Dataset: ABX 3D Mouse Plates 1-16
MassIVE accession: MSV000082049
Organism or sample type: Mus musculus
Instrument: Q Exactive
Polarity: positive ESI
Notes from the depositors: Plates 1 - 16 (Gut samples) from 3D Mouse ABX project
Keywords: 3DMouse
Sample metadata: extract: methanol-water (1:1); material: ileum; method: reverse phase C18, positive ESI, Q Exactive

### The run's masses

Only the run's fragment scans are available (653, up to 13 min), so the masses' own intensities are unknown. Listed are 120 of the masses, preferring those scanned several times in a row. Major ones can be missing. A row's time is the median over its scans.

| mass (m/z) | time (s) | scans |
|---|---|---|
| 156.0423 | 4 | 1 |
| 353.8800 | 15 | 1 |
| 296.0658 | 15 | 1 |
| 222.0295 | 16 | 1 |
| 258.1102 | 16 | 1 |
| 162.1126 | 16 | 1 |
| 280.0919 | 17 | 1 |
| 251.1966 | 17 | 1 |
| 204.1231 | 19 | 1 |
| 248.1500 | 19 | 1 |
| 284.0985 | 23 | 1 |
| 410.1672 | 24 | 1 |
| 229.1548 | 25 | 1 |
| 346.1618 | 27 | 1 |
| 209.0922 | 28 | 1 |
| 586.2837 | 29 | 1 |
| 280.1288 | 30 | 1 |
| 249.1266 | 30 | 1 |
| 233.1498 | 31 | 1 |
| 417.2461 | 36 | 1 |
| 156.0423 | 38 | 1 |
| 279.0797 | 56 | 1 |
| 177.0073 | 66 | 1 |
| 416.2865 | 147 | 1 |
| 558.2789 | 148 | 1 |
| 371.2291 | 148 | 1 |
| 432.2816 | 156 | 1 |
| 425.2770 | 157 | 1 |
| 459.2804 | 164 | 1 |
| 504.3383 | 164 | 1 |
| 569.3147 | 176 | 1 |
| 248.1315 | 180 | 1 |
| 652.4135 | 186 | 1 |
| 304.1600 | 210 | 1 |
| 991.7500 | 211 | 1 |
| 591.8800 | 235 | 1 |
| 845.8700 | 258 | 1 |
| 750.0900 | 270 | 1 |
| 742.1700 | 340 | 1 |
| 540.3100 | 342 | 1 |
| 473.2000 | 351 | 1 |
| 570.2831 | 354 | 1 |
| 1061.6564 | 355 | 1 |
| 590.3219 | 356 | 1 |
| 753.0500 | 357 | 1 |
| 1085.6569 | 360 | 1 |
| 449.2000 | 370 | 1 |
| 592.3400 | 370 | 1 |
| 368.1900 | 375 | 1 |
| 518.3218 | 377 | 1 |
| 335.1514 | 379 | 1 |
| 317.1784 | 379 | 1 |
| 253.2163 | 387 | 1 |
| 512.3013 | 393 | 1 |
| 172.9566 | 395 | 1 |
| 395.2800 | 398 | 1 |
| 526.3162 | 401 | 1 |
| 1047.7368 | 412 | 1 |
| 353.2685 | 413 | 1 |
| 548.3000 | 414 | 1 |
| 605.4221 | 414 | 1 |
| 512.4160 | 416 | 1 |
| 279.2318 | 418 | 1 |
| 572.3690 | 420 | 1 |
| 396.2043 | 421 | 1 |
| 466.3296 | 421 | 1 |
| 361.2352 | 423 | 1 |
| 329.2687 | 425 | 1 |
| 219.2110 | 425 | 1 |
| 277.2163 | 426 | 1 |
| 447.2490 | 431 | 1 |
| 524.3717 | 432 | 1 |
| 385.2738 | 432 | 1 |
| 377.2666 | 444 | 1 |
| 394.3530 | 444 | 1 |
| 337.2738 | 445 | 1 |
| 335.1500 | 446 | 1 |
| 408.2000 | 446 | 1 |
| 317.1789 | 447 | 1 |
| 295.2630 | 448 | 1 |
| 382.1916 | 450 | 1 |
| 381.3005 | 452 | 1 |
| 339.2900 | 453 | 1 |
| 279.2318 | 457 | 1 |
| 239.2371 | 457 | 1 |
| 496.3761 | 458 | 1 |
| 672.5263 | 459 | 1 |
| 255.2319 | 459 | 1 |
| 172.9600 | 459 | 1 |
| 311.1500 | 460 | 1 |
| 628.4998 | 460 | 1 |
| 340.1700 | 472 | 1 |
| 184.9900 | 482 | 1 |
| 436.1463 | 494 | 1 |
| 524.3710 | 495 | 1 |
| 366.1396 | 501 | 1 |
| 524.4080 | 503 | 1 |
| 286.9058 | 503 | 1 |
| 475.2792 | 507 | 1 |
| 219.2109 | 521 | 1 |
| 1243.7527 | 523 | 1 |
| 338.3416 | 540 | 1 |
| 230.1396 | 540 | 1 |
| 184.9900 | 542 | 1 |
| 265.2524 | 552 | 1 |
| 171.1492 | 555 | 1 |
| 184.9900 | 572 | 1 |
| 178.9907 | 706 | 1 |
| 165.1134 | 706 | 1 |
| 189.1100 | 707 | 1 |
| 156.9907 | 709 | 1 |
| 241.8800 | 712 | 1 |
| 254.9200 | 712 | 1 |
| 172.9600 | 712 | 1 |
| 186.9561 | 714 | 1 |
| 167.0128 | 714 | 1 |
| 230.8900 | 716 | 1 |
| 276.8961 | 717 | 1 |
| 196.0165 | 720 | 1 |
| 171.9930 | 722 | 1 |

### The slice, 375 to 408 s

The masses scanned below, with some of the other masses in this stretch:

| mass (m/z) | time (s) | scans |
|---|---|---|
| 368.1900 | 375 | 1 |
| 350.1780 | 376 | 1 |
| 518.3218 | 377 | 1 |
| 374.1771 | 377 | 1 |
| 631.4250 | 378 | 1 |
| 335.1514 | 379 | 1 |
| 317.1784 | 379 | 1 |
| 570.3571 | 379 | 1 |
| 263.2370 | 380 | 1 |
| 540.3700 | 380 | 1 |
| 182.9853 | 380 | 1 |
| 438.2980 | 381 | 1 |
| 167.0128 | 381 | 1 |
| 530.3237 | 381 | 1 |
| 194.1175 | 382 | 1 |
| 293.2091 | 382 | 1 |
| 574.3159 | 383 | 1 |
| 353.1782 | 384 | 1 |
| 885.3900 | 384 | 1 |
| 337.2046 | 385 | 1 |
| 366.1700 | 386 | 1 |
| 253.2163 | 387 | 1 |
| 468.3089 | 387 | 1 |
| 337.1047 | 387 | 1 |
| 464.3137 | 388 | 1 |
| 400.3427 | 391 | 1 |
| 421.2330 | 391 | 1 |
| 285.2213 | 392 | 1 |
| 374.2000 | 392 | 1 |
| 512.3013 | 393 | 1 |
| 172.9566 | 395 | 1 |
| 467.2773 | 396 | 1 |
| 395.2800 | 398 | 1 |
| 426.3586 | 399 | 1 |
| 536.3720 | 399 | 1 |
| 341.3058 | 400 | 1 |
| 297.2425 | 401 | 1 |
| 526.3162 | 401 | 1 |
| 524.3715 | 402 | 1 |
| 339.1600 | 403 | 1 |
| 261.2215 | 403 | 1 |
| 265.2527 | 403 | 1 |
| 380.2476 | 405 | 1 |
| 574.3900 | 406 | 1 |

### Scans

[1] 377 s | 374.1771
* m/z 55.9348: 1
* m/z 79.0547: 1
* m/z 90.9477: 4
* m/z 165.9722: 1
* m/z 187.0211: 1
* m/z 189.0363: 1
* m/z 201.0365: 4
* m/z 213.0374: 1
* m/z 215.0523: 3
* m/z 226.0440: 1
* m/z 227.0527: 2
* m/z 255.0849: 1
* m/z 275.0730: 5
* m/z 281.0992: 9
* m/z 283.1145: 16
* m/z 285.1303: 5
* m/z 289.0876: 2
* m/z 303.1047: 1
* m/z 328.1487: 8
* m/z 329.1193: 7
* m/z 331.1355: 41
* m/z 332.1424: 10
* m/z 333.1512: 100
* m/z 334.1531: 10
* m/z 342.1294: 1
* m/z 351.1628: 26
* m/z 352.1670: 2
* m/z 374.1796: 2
Likely metal adduct ion. Estimated probability 0.58.

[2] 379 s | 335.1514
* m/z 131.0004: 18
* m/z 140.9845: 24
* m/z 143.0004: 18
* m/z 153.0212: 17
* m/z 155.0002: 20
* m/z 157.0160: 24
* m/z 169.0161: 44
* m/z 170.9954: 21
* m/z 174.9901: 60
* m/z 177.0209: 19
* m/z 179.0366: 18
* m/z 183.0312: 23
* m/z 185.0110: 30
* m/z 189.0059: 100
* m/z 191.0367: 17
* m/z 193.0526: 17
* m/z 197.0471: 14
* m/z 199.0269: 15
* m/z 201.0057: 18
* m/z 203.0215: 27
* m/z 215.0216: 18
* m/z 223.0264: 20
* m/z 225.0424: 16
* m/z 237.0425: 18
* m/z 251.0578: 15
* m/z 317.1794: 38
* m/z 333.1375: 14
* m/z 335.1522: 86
Probably not a sample metabolite as such: nickel adduct ion, NiC16H27N3O+. Estimated probability 0.84.

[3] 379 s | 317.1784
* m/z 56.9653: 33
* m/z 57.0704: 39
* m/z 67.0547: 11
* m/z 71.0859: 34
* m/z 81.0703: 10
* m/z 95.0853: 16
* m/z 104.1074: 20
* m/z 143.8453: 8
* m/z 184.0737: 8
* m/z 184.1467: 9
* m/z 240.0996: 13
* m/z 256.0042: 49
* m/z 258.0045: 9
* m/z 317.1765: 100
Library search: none. No formula scored well. Low-mass fragments fit 104.1074 C5H14NO+, 95.0853 C7H11+, 81.0703 C6H9+, 71.0859 C5H11+, 67.0547 C5H7+, 57.0704 C4H9+.

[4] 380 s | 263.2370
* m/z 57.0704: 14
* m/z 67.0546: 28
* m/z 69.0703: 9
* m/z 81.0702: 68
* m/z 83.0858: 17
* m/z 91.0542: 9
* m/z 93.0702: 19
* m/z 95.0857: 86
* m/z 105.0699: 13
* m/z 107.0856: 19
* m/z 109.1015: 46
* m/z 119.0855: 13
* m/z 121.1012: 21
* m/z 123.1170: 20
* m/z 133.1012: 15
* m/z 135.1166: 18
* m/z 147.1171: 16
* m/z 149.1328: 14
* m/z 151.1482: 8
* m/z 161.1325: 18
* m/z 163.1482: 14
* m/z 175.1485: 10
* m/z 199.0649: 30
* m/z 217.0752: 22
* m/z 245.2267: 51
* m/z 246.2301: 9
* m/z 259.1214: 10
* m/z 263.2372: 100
The ion is C18H31O+. Estimated probability 1.00. Likely class: Fatty Acyls.
Annotated peaks:
- m/z 57.0704 C4H9+
- m/z 67.0546 C5H7+
- m/z 69.0703 C5H9+
- m/z 81.0702 C6H9+
- m/z 83.0858 C6H11+
- m/z 91.0542 C7H7+
- m/z 93.0702 C7H9+
- m/z 95.0857 C7H11+
- m/z 105.0699 C8H9+
- m/z 107.0856 C8H11+
- m/z 109.1015 C8H13+
- m/z 119.0855 C9H11+
- m/z 121.1012 C9H13+
- m/z 123.1170 C9H15+
- m/z 133.1012 C10H13+
- m/z 135.1166 C10H15+
- m/z 147.1171 C11H15+
- m/z 149.1328 C11H17+
- m/z 151.1482 C11H19+
- m/z 161.1325 C12H17+
- m/z 163.1482 C12H19+
- m/z 175.1485 C13H19+
- m/z 245.2267 C18H29+
- m/z 263.2372 C18H31O+ precursor

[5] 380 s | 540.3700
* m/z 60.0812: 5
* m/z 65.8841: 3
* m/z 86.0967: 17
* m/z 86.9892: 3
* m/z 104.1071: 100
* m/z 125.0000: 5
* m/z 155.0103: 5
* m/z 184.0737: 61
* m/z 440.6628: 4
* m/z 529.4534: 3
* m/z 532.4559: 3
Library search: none. No formula scored well. Low-mass fragments fit 104.1071 C5H14NO+, 86.0967 C5H12N+.

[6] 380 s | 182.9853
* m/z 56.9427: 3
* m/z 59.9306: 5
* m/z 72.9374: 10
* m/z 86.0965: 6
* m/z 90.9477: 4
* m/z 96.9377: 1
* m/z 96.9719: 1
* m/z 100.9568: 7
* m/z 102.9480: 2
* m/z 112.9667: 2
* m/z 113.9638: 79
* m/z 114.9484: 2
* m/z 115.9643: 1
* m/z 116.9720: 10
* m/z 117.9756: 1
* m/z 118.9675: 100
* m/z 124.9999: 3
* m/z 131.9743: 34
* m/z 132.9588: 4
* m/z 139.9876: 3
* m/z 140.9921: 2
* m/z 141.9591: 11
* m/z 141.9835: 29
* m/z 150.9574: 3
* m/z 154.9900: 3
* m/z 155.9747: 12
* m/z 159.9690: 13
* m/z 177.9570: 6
Likely inorganic or metal-containing ion. Estimated probability 0.80.

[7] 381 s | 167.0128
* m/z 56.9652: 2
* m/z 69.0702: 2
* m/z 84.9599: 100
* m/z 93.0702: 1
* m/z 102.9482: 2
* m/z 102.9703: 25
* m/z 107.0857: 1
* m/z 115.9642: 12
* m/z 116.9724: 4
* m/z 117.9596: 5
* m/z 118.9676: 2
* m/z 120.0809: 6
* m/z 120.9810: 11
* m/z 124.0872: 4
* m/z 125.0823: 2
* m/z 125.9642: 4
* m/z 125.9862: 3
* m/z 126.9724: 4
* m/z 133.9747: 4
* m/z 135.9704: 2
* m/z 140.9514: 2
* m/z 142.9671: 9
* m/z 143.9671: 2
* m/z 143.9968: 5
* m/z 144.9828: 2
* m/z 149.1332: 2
Likely inorganic or metal-containing ion. Estimated probability 0.80.

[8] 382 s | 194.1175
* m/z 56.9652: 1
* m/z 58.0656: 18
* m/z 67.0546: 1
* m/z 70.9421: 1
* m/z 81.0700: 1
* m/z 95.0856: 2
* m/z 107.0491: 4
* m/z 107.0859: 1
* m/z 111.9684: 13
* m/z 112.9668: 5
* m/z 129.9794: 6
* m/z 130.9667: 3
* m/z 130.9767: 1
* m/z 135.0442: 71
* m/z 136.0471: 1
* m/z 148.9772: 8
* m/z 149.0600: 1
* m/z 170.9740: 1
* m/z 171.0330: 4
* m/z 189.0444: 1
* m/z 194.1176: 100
Ion C11H16NO2+, likely [M]+ of C11H16NO2; structure open. Estimated probability 0.73.
Annotated peaks:
- m/z 58.0656 C3H8N+
- m/z 107.0491 C7H7O+
- m/z 135.0442 C8H7O2+
- m/z 194.1176 C11H16NO2+ precursor
Ranked candidates for C11H16NO2 [M]+:
- (4-carboxyphenyl)methyl-trimethylazanium, C[N+](C)(C)Cc1ccc(C(=O)O)cc1: 51%
- not listed: 49%

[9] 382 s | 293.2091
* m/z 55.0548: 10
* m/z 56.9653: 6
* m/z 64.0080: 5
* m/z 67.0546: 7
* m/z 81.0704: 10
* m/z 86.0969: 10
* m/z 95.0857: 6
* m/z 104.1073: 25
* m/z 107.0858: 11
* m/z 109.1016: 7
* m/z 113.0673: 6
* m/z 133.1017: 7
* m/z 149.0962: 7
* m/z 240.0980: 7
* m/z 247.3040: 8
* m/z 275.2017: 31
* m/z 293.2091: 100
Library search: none. No formula scored well. Low-mass fragments fit 109.1016 C8H13+, 104.1073 C5H14NO+, 95.0857 C7H11+, 86.0969 C5H12N+, 81.0704 C6H9+, 67.0546 C5H7+, 55.0548 C4H7+.

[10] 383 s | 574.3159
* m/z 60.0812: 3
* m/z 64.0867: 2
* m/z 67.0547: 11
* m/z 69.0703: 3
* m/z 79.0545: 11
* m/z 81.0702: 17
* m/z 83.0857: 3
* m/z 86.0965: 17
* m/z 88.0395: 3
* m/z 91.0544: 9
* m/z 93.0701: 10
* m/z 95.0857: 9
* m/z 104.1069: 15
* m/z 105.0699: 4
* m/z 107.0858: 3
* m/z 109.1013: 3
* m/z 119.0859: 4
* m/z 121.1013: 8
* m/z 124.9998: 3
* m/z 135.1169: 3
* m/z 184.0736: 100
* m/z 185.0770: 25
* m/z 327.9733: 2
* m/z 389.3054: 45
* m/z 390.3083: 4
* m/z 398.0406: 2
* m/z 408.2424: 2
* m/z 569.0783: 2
Tentatively the lipid LPS 22:4 (C28H48NO9P, [M+H]+). Estimated probability 0.63.
Annotated peaks:
- m/z 67.0547 C5H7+
- m/z 79.0545 C6H7+
- m/z 81.0702 C6H9+
- m/z 86.0965 C5H12N+
- m/z 91.0544 C7H7+
- m/z 93.0701 C7H9+
- m/z 95.0857 C7H11+
- m/z 104.1069 C5H14NO+
- m/z 121.1013 C9H13+
- m/z 184.0736 C5H15NO4P+
- m/z 389.3054 C25H41O3+

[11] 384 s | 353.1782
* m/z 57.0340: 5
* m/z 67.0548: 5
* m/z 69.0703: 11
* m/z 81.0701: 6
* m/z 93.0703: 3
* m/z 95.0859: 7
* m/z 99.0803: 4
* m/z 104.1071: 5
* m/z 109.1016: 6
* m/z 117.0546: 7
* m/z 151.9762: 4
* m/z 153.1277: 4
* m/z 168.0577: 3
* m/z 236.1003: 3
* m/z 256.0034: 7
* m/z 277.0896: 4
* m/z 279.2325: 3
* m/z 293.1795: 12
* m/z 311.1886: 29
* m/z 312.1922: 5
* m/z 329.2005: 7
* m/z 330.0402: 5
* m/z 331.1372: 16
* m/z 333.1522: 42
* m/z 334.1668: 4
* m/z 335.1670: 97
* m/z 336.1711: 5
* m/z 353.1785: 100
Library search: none. Ranked ion formulas (unconfirmed): C19H29O4S+ 0.41. Precursor loses H2O to 335.1670. Low-mass fragments fit 117.0546 C5H9O3+, 109.1016 C8H13+, 95.0859 C7H11+, 81.0701 C6H9+, 69.0703 C5H9+, 67.0548 C5H7+, 57.0340 C3H5O+.

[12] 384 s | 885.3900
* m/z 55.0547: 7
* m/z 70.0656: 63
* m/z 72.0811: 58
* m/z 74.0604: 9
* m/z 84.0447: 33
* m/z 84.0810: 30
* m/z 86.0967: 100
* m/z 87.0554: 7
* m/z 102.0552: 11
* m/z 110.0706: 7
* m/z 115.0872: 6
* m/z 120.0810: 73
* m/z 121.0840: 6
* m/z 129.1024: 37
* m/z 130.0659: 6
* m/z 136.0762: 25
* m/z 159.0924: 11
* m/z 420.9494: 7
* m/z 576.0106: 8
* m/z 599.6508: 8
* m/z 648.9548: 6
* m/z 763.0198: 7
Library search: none. No formula scored well. Low-mass fragments fit 159.0924 C10H11N2+, 136.0762 C8H10NO+, 130.0659 C9H8N+, 129.1024 C6H13N2O+, 120.0810 C8H10N+, 115.0872 C5H11N2O+, 102.0552 C4H8NO2+, 87.0554 C3H7N2O+, 86.0967 C5H12N+, 84.0810 C5H10N+, 84.0447 C4H6NO+, 74.0604 C3H8NO+, 72.0811 C4H10N+, 70.0656 C4H8N+, 55.0547 C4H7+.

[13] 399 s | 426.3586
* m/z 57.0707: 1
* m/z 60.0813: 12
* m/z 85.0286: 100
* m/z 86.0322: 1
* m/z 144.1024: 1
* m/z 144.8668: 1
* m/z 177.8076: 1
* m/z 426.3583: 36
The ion is C25H48NO4+. Estimated probability 1.00. Likely class: Fatty Acyls.
Annotated peaks:
- m/z 60.0813 C3H10N+
- m/z 85.0286 C4H5O2+
- m/z 426.3583 C25H48NO4+ precursor

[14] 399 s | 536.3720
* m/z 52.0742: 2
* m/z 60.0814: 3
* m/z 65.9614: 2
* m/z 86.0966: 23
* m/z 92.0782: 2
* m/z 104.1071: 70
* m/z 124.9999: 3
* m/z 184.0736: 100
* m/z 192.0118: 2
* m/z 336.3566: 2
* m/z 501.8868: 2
Fragments are those of a lysophosphatidylcholine. Mass fits LPC 19:1, C27H54NO7P, as [M+H]+.
Annotated peaks:
- m/z 86.0966 C5H12N+
- m/z 104.1071 C5H14NO+
- m/z 184.0736 C5H15NO4P+

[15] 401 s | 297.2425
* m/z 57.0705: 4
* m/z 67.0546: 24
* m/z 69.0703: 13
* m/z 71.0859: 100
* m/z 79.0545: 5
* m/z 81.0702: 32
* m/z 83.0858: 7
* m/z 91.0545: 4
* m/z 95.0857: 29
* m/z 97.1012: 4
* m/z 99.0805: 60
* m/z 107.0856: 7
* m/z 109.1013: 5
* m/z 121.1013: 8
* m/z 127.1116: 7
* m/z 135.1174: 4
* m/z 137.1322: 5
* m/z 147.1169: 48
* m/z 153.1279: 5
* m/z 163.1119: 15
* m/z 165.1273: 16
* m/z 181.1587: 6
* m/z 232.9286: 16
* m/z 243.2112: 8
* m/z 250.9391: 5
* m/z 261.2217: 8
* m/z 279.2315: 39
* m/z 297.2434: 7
Tentatively the lipid FA 18:2;O (C18H32O3, [M+H]+). Estimated probability 0.68.
Annotated peaks:
- m/z 57.0705 C4H9+
- m/z 67.0546 C5H7+
- m/z 69.0703 C5H9+
- m/z 71.0859 C5H11+
- m/z 79.0545 C6H7+
- m/z 81.0702 C6H9+
- m/z 83.0858 C6H11+
- m/z 91.0545 C7H7+
- m/z 95.0857 C7H11+
- m/z 97.1012 C7H13+
- m/z 99.0805 C6H11O+
- m/z 107.0856 C8H11+
- m/z 109.1013 C8H13+
- m/z 121.1013 C9H13+
- m/z 127.1116 C8H15O+
- m/z 135.1174 C10H15+
- m/z 137.1322 C10H17+
- m/z 147.1169 C11H15+
- m/z 153.1279 C10H17O+
- m/z 163.1119 C11H15O+
- m/z 165.1273 C11H17O+
- m/z 181.1587 C12H21O+
- m/z 243.2112 C18H27+
- m/z 261.2217 C18H29O+
- m/z 279.2315 C18H31O2+
- m/z 297.2434 C18H33O3+ precursor

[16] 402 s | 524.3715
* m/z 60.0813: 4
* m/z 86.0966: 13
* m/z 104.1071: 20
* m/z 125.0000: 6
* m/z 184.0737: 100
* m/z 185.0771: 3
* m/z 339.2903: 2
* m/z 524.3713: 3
Lipid: LPC 18:0 (C26H54NO7P, [M+H]+).
Annotated peaks:
- m/z 86.0966 C5H12N+
- m/z 104.1071 C5H14NO+
- m/z 125.0000 C2H6O4P+
- m/z 184.0737 C5H15NO4P+
- m/z 524.3713 C26H55NO7P+ precursor

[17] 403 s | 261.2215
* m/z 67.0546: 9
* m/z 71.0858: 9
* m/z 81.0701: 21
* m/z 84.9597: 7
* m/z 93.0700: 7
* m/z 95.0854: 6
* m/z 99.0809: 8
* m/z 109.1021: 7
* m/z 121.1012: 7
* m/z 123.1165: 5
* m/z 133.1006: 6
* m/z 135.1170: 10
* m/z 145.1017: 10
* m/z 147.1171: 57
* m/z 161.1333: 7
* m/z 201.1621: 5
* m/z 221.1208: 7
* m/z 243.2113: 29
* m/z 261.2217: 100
Elutes with scan 15, and together they fit one molecule, C18H32O3, as [M+H]+ there and [M+H-2H2O]+ here. That would make the ion C18H29O+.
Annotated peaks:
- m/z 67.0546 C5H7+
- m/z 71.0858 C5H11+
- m/z 81.0701 C6H9+
- m/z 93.0700 C7H9+
- m/z 95.0854 C7H11+
- m/z 99.0809 C6H11O+
- m/z 109.1021 C8H13+
- m/z 121.1012 C9H13+
- m/z 123.1165 C9H15+
- m/z 133.1006 C10H13+
- m/z 135.1170 C10H15+
- m/z 145.1017 C11H13+
- m/z 147.1171 C11H15+
- m/z 161.1333 C12H17+
- m/z 243.2113 C18H27+
- m/z 261.2217 C18H29O+ precursor

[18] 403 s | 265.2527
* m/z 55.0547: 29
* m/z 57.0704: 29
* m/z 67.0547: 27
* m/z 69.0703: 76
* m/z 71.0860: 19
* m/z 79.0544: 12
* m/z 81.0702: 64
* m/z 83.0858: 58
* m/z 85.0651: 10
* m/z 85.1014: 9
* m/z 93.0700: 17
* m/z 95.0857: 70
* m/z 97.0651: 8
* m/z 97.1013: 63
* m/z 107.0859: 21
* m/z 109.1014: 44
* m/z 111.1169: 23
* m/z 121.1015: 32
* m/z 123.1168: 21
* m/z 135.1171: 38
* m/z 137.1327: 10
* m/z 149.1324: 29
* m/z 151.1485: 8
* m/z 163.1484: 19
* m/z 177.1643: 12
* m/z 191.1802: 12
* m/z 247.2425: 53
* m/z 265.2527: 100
FA 18:1, C18H34O2, [M+H-H2O]+ (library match).
Annotated peaks:
- m/z 55.0547 C4H7+
- m/z 57.0704 C4H9+
- m/z 67.0547 C5H7+
- m/z 69.0703 C5H9+
- m/z 71.0860 C5H11+
- m/z 79.0544 C6H7+
- m/z 81.0702 C6H9+
- m/z 83.0858 C6H11+
- m/z 85.0651 C5H9O+
- m/z 85.1014 C6H13+
- m/z 93.0700 C7H9+
- m/z 95.0857 C7H11+
- m/z 97.0651 C6H9O+
- m/z 97.1013 C7H13+
- m/z 107.0859 C8H11+
- m/z 109.1014 C8H13+
- m/z 111.1169 C8H15+
- m/z 121.1015 C9H13+
- m/z 123.1168 C9H15+
- m/z 135.1171 C10H15+
- m/z 137.1327 C10H17+
- m/z 149.1324 C11H17+
- m/z 151.1485 C11H19+
- m/z 163.1484 C12H19+
- m/z 177.1643 C13H21+
- m/z 191.1802 C14H23+
- m/z 247.2425 C18H31+
- m/z 265.2527 C18H33O+ precursor

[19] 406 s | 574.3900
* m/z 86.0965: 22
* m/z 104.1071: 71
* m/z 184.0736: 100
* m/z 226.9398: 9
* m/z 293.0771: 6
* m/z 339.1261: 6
Ion C30H57NO7P+, likely [M+H]+ of C30H56NO7P; structure open. Estimated probability 0.95.
Annotated peaks:
- m/z 86.0965 C5H12N+
- m/z 104.1071 C5H14NO+
- m/z 184.0736 C5H15NO4P+

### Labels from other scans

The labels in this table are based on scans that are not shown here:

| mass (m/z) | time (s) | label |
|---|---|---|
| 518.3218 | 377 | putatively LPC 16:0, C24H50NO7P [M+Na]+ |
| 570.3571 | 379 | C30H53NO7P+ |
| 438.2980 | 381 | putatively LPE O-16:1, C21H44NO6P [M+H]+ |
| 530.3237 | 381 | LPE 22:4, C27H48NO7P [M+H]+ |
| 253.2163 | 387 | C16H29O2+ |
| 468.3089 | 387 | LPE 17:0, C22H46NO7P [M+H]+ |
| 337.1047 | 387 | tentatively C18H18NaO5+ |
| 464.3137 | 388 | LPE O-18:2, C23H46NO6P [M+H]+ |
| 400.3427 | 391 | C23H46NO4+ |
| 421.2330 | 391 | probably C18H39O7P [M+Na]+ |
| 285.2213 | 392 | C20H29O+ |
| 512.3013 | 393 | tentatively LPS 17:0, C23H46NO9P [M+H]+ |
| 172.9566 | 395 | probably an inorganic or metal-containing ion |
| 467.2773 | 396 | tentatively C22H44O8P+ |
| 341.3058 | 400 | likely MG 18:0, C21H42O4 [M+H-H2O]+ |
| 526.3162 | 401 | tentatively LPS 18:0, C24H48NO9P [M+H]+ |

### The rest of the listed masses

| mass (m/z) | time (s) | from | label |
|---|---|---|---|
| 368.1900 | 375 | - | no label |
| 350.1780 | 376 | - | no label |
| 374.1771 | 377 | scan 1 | probably a metal adduct ion |
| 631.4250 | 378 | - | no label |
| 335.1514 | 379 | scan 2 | probably a nickel adduct ion |
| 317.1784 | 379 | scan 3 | no label |
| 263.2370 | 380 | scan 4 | C18H31O+ |
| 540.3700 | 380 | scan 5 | no label |
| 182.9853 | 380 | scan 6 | probably an inorganic or metal-containing ion |
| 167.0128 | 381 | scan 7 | probably an inorganic or metal-containing ion |
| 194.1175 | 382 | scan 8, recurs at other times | probably C11H16NO2 [M]+ (perhaps background, or a peak's tail) |
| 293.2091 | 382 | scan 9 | no label |
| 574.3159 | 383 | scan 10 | tentatively LPS 22:4, C28H48NO9P [M+H]+ |
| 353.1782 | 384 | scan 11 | no label |
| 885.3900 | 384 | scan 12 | no label |
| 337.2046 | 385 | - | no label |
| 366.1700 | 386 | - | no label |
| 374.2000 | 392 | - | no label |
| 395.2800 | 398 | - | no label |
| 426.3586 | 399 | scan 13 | C25H48NO4+ |
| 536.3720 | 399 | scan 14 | LPC 19:1, C27H54NO7P [M+H]+ |
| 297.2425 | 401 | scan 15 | tentatively FA 18:2;O, C18H32O3 [M+H]+ |
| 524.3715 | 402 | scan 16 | LPC 18:0, C26H54NO7P [M+H]+ |
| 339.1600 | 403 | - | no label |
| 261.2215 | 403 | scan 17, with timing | probably [M+H-2H2O]+ of the molecule that gives 297.2425 (tentatively FA 18:2;O) |
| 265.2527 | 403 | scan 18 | putatively FA 18:1, C18H34O2 [M+H-H2O]+ |
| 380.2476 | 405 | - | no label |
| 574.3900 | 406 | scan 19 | probably C30H56NO7P [M+H]+ |

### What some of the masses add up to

- At 401 s, 2 masses probably come from one molecule, tentatively FA 18:2;O (C18H32O3): 297.2425 [M+H]+ and 261.2215 [M+H-2H2O]+.